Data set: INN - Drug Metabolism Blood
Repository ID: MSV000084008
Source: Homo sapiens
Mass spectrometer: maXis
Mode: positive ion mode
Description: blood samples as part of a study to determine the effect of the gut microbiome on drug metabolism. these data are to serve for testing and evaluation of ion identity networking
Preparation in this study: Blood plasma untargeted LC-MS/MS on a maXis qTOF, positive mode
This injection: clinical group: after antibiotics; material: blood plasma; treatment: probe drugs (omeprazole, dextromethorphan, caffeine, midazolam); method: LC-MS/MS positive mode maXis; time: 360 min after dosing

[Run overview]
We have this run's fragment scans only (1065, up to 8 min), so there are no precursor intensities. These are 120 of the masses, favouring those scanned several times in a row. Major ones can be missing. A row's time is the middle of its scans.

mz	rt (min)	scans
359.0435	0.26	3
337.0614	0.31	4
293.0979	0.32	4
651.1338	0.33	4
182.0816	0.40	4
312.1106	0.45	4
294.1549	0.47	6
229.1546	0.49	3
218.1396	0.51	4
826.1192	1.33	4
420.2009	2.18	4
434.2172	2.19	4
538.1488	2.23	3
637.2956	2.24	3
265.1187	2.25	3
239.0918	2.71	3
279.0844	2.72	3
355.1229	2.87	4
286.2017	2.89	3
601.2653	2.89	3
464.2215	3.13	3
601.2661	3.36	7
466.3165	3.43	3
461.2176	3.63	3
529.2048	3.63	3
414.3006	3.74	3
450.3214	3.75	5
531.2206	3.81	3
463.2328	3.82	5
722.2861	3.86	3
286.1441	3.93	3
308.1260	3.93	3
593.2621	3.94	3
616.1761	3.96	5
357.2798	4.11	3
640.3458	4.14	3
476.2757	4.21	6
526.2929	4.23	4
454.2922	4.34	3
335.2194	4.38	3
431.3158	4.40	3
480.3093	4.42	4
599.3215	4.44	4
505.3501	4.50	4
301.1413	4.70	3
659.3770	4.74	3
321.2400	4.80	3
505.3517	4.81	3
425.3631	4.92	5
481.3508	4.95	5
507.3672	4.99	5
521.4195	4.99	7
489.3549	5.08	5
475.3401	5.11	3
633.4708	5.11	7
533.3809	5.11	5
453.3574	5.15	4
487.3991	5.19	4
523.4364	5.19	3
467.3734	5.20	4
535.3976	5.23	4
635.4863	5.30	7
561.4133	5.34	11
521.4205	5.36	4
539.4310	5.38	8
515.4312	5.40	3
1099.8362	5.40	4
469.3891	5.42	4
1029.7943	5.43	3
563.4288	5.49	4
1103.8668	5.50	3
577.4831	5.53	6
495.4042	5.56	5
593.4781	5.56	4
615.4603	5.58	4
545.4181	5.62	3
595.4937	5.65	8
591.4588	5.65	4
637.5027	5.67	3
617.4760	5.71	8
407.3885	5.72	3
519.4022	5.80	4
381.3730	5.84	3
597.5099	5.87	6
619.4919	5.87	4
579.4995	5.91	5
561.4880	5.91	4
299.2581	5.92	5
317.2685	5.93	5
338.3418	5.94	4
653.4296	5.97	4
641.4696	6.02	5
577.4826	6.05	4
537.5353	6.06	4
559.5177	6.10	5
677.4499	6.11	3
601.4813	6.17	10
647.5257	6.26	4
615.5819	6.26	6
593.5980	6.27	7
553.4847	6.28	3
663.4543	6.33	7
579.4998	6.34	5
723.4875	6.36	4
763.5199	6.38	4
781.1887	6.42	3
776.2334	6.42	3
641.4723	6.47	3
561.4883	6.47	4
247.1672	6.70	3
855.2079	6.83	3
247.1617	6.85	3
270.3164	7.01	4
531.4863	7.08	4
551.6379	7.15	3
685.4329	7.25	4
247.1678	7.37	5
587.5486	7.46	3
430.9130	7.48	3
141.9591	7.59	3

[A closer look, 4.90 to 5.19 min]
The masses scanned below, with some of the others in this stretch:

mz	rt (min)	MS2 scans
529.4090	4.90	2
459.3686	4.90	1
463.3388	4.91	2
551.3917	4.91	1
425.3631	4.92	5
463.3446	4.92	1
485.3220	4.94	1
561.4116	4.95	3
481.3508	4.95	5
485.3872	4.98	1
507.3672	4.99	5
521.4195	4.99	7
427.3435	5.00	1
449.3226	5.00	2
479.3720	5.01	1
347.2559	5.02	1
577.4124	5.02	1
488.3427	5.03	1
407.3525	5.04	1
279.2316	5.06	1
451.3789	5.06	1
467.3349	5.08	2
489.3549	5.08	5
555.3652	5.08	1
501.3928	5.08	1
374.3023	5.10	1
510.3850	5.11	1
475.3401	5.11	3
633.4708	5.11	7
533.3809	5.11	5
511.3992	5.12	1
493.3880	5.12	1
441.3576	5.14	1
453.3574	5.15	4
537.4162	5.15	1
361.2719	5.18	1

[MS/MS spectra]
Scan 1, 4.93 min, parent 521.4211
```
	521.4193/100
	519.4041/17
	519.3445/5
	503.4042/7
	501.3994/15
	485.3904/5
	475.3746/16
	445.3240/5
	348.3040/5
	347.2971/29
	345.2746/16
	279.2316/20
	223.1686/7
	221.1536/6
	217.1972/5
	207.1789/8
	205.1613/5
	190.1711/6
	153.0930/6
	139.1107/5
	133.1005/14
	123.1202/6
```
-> Ion formula probably C32H57O5+. A better scan would help confirm this.
Chance of each structure for C32H56O5 [M+H]+:
- CCCCCCCCOC(=O)CCC(C)C1CCC2C3C(O)CC4CC(O)CCC4(C)C3CC(O)C12C (11%)
- something else (89%)

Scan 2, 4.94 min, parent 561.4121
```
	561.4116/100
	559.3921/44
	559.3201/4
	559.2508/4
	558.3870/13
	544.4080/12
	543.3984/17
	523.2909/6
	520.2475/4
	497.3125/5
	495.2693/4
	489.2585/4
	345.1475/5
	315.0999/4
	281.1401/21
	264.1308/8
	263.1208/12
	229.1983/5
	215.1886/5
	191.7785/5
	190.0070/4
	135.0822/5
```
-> Ranked ion formulas (unconfirmed): C29H57N2O8+, score 0.34. Precursor loses H2O to 543.3984.

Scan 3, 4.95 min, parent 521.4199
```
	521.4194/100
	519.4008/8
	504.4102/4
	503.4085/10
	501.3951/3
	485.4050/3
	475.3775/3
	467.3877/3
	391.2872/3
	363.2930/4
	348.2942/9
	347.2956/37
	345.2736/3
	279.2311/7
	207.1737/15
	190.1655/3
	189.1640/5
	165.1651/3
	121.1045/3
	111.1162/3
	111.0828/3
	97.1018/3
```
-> Ion formula probably C32H57O5+.

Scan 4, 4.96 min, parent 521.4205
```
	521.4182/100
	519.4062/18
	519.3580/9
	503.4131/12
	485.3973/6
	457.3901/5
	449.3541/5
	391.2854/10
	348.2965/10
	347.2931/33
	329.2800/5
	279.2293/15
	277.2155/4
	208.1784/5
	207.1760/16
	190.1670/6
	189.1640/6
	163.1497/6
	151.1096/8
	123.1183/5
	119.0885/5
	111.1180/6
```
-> Ion formula probably C32H57O5+.

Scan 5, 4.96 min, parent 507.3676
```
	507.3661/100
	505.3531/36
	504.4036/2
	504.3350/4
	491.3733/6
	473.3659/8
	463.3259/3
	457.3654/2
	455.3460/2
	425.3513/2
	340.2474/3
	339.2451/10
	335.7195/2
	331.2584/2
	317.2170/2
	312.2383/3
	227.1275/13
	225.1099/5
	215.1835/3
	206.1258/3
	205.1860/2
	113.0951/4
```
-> Ion formula probably C28H52NaO6+. A better scan would help confirm this.

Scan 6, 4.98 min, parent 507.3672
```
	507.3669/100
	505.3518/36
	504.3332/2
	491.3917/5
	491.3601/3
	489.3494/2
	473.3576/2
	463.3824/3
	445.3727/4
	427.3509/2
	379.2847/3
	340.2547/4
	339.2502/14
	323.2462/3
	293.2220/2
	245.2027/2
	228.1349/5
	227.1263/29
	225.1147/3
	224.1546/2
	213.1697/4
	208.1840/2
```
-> Ion formula probably C28H52NaO6+. A better scan would help confirm this.

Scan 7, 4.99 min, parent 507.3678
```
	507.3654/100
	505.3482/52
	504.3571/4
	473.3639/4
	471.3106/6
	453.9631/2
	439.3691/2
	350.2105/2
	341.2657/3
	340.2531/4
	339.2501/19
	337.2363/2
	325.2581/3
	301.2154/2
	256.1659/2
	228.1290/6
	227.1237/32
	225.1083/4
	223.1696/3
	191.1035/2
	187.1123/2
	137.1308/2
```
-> Ion formula probably C28H52NaO6+. A better scan would help confirm this.

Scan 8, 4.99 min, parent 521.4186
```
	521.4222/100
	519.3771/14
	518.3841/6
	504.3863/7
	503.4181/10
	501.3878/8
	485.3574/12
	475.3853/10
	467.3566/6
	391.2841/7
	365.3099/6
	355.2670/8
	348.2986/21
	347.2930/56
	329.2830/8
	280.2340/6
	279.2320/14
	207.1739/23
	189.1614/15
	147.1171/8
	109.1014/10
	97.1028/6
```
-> Ion formula probably C32H57O5+. A better scan would help confirm this.
Chance of each structure for C32H56O5 [M+H]+:
- CCCCCCCCOC(=O)CCC(C)C1CCC2C3C(O)CC4CC(O)CCC4(C)C3CC(O)C12C (11%)
- something else (89%)

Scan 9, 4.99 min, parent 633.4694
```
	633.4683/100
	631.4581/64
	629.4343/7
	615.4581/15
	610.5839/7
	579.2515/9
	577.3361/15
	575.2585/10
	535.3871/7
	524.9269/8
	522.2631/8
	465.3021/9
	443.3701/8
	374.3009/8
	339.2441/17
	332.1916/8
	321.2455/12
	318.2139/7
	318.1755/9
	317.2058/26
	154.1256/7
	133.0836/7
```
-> Ranked ion formulas (unconfirmed): C33H65N2O9+, score 0.14. Precursor loses H2O to 615.4581.

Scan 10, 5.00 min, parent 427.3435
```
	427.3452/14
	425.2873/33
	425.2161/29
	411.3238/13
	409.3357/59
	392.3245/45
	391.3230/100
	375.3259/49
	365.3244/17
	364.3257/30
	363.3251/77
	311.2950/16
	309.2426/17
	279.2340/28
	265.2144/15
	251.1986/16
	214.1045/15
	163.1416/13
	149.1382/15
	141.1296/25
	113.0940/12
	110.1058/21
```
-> Ranked ion formulas (unconfirmed): C25H47O5+, score 0.92. If right, neutral C25H46O5, [M+H]+. Precursor loses H2O to 409.3357, 2 H2O to 391.3230, CH2O2 + H2O to 363.3251.

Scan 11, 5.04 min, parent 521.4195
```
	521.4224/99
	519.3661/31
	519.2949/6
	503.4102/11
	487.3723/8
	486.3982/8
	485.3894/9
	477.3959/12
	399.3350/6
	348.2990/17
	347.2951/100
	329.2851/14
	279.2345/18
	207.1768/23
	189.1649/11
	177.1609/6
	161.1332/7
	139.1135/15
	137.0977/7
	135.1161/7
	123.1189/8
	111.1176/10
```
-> Ion formula probably C32H57O5+. A better scan would help confirm this.
Chance of each structure for C32H56O5 [M+H]+:
- CCCCCCCCOC(=O)CCC(C)C1CCC2C3C(O)CC4CC(O)CCC4(C)C3CC(O)C12C (11%)
- something else (89%)

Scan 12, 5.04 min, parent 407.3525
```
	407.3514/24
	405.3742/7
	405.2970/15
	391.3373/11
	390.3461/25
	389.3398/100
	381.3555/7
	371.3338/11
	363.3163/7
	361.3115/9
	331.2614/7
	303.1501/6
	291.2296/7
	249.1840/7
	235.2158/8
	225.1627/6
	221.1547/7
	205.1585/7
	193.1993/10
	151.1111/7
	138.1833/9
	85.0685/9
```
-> Ion formula probably C26H47O3+.

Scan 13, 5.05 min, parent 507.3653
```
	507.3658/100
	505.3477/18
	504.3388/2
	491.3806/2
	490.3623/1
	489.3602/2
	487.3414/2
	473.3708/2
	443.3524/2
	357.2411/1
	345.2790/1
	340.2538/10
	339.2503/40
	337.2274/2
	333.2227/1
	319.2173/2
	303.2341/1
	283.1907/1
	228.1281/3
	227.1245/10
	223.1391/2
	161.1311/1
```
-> Ion formula probably C28H52NaO6+. A better scan would help confirm this.

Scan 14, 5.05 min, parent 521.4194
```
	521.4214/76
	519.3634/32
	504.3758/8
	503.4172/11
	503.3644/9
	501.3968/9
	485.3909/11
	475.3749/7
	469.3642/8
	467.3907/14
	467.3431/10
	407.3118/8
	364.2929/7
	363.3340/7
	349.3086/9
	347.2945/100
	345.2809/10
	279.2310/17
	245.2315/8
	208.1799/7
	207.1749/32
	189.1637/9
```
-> Ion formula probably C32H57O5+. A better scan would help confirm this.
Chance of each structure for C32H56O5 [M+H]+:
- CCCCCCCCOC(=O)CCC(C)C1CCC2C3C(O)CC4CC(O)CCC4(C)C3CC(O)C12C (11%)
- something else (89%)

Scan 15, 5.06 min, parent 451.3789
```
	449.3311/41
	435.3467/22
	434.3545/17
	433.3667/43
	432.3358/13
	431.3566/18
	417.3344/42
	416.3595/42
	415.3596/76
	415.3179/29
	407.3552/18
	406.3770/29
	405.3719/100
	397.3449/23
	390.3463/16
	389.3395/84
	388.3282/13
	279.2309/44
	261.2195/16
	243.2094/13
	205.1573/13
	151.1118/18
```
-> Ion formula probably C28H51O4+.

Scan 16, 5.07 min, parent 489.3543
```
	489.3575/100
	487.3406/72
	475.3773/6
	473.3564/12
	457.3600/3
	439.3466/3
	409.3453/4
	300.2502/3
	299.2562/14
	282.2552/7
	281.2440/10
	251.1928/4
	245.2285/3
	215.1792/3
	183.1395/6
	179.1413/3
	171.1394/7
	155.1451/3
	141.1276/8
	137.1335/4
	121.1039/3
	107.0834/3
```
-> Composition C30H49O5+; not identified further. A better scan would help confirm this.

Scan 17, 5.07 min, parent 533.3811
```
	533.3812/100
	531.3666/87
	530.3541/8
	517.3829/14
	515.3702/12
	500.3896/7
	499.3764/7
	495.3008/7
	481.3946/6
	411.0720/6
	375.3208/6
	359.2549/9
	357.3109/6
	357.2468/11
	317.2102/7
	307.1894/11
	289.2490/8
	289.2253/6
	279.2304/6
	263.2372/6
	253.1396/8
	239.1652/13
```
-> Ranked ion formulas (unconfirmed): C27H53N2O8+, score 0.47. Precursor loses H2O to 515.3702.

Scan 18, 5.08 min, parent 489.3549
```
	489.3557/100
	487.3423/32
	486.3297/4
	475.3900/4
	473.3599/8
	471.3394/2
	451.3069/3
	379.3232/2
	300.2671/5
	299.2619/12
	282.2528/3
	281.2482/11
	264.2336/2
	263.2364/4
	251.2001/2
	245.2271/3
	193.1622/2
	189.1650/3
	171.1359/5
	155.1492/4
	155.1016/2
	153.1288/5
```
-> Composition C30H49O5+; not identified further. A better scan would help confirm this.

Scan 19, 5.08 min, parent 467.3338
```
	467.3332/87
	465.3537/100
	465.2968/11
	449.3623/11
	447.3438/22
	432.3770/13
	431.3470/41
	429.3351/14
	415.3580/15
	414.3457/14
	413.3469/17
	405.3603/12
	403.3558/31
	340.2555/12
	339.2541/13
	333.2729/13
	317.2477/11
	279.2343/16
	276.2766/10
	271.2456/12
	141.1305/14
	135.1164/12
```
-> Unknown.

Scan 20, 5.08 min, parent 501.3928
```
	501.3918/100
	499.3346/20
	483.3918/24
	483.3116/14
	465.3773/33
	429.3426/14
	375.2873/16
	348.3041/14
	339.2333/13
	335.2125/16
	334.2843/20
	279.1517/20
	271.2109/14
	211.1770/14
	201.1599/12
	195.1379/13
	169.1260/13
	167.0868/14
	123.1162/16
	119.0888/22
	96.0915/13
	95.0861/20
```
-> Ion formula probably C32H53O4+. A better scan would help confirm this.

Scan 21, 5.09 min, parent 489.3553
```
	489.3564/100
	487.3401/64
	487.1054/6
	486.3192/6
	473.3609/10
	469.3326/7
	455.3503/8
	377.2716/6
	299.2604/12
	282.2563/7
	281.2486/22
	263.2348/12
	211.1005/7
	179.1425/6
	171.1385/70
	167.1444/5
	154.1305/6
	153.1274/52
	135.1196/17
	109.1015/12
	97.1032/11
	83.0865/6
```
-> Composition C30H49O5+; not identified further. A better scan would help confirm this.
Chance of each structure for C30H48O5 [M+H]+:
- euscaphic acid, CC1CCC2(C(=O)O)CCC3(C)C(=CCC4C5(C)CC(O)C(O)C(C)(C)C5CCC43C)C2C1(C)O (16%)
- Asiatic Acid, CC1CCC2(C(=O)O)CCC3(C)C(=CCC4C5(C)CC(O)C(O)C(C)(CO)C5CCC43C)C2C1C (3%)
- something else (81%)

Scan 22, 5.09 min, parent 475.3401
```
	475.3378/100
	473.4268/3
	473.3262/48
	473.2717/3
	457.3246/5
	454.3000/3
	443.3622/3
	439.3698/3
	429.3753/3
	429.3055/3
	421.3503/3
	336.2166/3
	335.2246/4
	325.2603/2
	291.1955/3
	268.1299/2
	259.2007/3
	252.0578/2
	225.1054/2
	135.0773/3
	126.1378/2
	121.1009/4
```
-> Ion formula probably C29H47O5+. A better scan would help confirm this.

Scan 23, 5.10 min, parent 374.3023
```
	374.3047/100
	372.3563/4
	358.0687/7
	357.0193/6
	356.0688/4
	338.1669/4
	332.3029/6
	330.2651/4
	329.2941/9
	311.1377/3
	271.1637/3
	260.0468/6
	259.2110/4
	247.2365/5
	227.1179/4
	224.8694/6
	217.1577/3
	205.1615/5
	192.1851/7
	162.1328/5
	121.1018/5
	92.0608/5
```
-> Ion formula probably C22H41NNaO2+. Another ion of the same compound would help confirm this.

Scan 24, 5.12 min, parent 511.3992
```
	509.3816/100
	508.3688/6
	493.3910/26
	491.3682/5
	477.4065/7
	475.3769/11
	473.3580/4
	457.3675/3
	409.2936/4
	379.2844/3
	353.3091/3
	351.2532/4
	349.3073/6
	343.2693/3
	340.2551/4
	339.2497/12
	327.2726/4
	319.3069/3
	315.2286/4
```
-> Ion formula probably C30H55O6+. Another ion of the same compound would help confirm this.

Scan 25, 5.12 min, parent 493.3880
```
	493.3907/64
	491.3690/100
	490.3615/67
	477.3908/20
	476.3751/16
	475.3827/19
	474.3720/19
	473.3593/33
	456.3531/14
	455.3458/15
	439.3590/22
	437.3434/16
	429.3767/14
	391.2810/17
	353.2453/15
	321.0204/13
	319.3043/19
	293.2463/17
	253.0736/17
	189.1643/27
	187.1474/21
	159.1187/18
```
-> Ion formula probably C30H53O5+.

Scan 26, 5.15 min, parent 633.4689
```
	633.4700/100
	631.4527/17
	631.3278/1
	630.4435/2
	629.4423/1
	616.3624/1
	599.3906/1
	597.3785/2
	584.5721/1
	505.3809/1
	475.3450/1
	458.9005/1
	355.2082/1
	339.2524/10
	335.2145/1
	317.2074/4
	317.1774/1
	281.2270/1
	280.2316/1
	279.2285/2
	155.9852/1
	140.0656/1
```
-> Ion formula probably C36H66NaO7+. A better scan would help confirm this.

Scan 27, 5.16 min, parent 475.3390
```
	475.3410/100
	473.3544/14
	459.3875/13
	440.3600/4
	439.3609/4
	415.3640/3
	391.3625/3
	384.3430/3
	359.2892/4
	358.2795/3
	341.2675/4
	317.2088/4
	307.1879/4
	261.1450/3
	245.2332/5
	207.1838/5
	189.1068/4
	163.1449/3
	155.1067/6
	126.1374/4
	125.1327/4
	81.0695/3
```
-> Ion formula probably C29H47O5+. A better scan would help confirm this.

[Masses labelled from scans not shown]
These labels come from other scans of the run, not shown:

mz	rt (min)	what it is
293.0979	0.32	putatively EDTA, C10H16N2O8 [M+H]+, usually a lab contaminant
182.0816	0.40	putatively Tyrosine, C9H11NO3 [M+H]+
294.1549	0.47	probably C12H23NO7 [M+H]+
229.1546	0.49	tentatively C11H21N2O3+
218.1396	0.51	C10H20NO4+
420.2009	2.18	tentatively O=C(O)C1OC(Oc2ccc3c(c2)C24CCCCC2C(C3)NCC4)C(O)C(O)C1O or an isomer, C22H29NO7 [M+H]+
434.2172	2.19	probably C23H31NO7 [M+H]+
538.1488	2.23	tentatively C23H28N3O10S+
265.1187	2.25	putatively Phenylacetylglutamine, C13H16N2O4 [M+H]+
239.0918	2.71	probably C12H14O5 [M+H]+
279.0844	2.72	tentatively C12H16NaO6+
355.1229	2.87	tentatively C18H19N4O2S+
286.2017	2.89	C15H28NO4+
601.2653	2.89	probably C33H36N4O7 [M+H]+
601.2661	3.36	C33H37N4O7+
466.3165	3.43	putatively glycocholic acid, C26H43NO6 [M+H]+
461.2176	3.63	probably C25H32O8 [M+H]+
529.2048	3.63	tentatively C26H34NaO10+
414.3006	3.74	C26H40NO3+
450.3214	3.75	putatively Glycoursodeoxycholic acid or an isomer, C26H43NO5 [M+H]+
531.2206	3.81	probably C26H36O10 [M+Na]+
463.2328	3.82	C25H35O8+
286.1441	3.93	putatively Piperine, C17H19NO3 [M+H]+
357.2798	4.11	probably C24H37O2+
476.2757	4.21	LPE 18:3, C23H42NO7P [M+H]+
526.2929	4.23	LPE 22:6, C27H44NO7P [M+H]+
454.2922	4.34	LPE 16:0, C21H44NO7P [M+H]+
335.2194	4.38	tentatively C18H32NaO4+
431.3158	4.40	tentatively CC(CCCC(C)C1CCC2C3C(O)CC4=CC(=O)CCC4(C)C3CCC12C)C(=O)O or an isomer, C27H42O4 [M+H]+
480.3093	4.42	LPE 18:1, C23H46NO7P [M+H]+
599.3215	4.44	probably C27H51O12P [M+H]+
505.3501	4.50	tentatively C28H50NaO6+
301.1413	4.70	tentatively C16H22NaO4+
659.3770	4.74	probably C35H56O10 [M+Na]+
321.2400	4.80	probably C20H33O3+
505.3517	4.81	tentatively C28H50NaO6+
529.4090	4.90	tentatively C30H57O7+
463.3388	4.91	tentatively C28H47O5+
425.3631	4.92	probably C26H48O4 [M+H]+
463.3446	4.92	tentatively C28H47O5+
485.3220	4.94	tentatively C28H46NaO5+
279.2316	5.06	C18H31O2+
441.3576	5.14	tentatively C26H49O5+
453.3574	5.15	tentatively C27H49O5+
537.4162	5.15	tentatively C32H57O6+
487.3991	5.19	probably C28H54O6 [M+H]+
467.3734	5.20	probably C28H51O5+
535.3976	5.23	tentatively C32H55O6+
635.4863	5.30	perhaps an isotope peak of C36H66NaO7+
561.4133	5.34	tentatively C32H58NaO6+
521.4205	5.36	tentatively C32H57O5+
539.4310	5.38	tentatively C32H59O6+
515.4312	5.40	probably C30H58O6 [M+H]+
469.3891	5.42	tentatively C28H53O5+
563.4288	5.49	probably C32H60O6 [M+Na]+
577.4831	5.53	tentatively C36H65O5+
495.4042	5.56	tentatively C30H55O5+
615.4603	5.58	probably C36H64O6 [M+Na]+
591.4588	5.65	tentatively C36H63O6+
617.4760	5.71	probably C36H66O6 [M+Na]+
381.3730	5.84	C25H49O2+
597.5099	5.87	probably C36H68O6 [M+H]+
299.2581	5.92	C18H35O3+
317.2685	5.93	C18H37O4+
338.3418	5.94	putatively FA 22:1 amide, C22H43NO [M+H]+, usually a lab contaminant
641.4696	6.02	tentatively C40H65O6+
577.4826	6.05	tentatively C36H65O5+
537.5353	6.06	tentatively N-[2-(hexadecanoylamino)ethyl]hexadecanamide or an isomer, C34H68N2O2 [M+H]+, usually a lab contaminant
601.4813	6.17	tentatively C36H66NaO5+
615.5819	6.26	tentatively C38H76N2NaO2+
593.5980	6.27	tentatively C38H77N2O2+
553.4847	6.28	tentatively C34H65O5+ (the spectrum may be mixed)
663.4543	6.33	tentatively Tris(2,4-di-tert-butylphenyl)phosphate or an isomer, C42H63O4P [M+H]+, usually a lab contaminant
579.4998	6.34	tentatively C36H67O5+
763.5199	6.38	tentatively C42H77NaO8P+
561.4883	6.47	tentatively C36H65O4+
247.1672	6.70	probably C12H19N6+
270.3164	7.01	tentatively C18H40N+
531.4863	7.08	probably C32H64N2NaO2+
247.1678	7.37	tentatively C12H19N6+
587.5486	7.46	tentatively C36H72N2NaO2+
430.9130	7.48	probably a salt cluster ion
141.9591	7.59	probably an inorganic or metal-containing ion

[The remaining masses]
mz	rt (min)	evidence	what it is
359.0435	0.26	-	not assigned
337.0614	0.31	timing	probably [M+2Na-H]+ of the molecule that gives 293.0979 (putatively EDTA), usually a lab contaminant
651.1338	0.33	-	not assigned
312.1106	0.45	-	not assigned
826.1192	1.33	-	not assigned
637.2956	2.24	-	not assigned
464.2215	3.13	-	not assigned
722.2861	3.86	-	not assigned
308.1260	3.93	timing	probably [M+Na]+ of the molecule that gives 286.1441 (putatively Piperine)
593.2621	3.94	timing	probably [2M+Na]+ of the molecule that gives 286.1441 (putatively Piperine)
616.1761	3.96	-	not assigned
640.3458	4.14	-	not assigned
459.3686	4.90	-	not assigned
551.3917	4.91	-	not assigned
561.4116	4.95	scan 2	not assigned
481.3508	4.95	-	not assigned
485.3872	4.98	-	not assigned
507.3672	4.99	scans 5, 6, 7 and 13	tentatively C28H52NaO6+
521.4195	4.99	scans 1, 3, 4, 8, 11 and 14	tentatively C32H57O5+
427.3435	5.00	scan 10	not assigned
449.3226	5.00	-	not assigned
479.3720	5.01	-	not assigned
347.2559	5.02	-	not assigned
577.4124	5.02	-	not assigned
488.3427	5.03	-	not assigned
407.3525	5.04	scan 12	tentatively C26H47O3+
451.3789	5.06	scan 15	tentatively C28H51O4+
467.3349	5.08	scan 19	not assigned
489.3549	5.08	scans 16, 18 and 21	probably C30H49O5+
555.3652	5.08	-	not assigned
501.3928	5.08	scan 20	tentatively C32H53O4+
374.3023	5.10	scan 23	tentatively C22H41NNaO2+
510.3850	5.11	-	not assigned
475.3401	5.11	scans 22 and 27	tentatively C29H47O5+
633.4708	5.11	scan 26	tentatively C36H66NaO7+
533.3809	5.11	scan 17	not assigned
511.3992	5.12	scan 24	tentatively C30H55O6+
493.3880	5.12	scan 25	tentatively C30H53O5+
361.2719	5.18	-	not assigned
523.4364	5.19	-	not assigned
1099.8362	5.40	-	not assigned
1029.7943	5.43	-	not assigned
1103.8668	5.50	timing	probably [2M+Na]+ of the molecule that gives 563.4288 (C32H60O6)
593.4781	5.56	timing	probably [M+H]+ of the molecule that gives 615.4603 (C36H64O6)
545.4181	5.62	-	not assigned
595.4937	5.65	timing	probably [M+H]+ of the molecule that gives 617.4760 (C36H66O6)
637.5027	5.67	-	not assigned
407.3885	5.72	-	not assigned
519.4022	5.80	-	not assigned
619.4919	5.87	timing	probably [M+Na]+ of the molecule that gives 597.5099 (C36H68O6)
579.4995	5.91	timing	probably [M+H-H2O]+ of the molecule that gives 597.5099 (C36H68O6)
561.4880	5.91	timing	probably [M+H-2H2O]+ of the molecule that gives 597.5099 (C36H68O6)
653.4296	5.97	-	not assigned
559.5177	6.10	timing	probably [M+Na]+ of the molecule that gives 537.5353 (tentatively N-[2-(hexadecanoylamino)ethyl]hexadecanamide or an isomer), usually a lab contaminant
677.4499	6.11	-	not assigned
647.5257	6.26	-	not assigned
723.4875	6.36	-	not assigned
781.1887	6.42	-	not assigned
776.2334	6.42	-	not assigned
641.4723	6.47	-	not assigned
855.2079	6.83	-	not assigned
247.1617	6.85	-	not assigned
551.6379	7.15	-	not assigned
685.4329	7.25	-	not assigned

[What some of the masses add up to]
- At 0.32 min, 2 masses probably come from one molecule, putatively EDTA (C10H16N2O8), usually a lab contaminant: 293.0979 [M+H]+ and 337.0614 [M+2Na-H]+.
- At 3.93 min, 3 masses probably come from one molecule, putatively Piperine (C17H19NO3): 286.1441 [M+H]+, 308.1260 [M+Na]+ and 593.2621 [2M+Na]+.
- At 5.49 min, 2 masses probably come from one molecule, C32H60O6: 563.4288 [M+Na]+ and 1103.8668 [2M+Na]+.
- At 5.58 min, 2 masses probably come from one molecule, C36H64O6: 615.4603 [M+Na]+ and 593.4781 [M+H]+.
- At 5.71 min, 2 masses probably come from one molecule, C36H66O6: 617.4760 [M+Na]+ and 595.4937 [M+H]+.
- At 5.87 min, 4 masses probably come from one molecule, C36H68O6: 597.5099 [M+H]+, 619.4919 [M+Na]+, 579.4995 [M+H-H2O]+ and 561.4880 [M+H-2H2O]+.
- At 6.06 min, 2 masses probably come from one molecule, tentatively N-[2-(hexadecanoylamino)ethyl]hexadecanamide or an isomer (C34H68N2O2), usually a lab contaminant: 537.5353 [M+H]+ and 559.5177 [M+Na]+.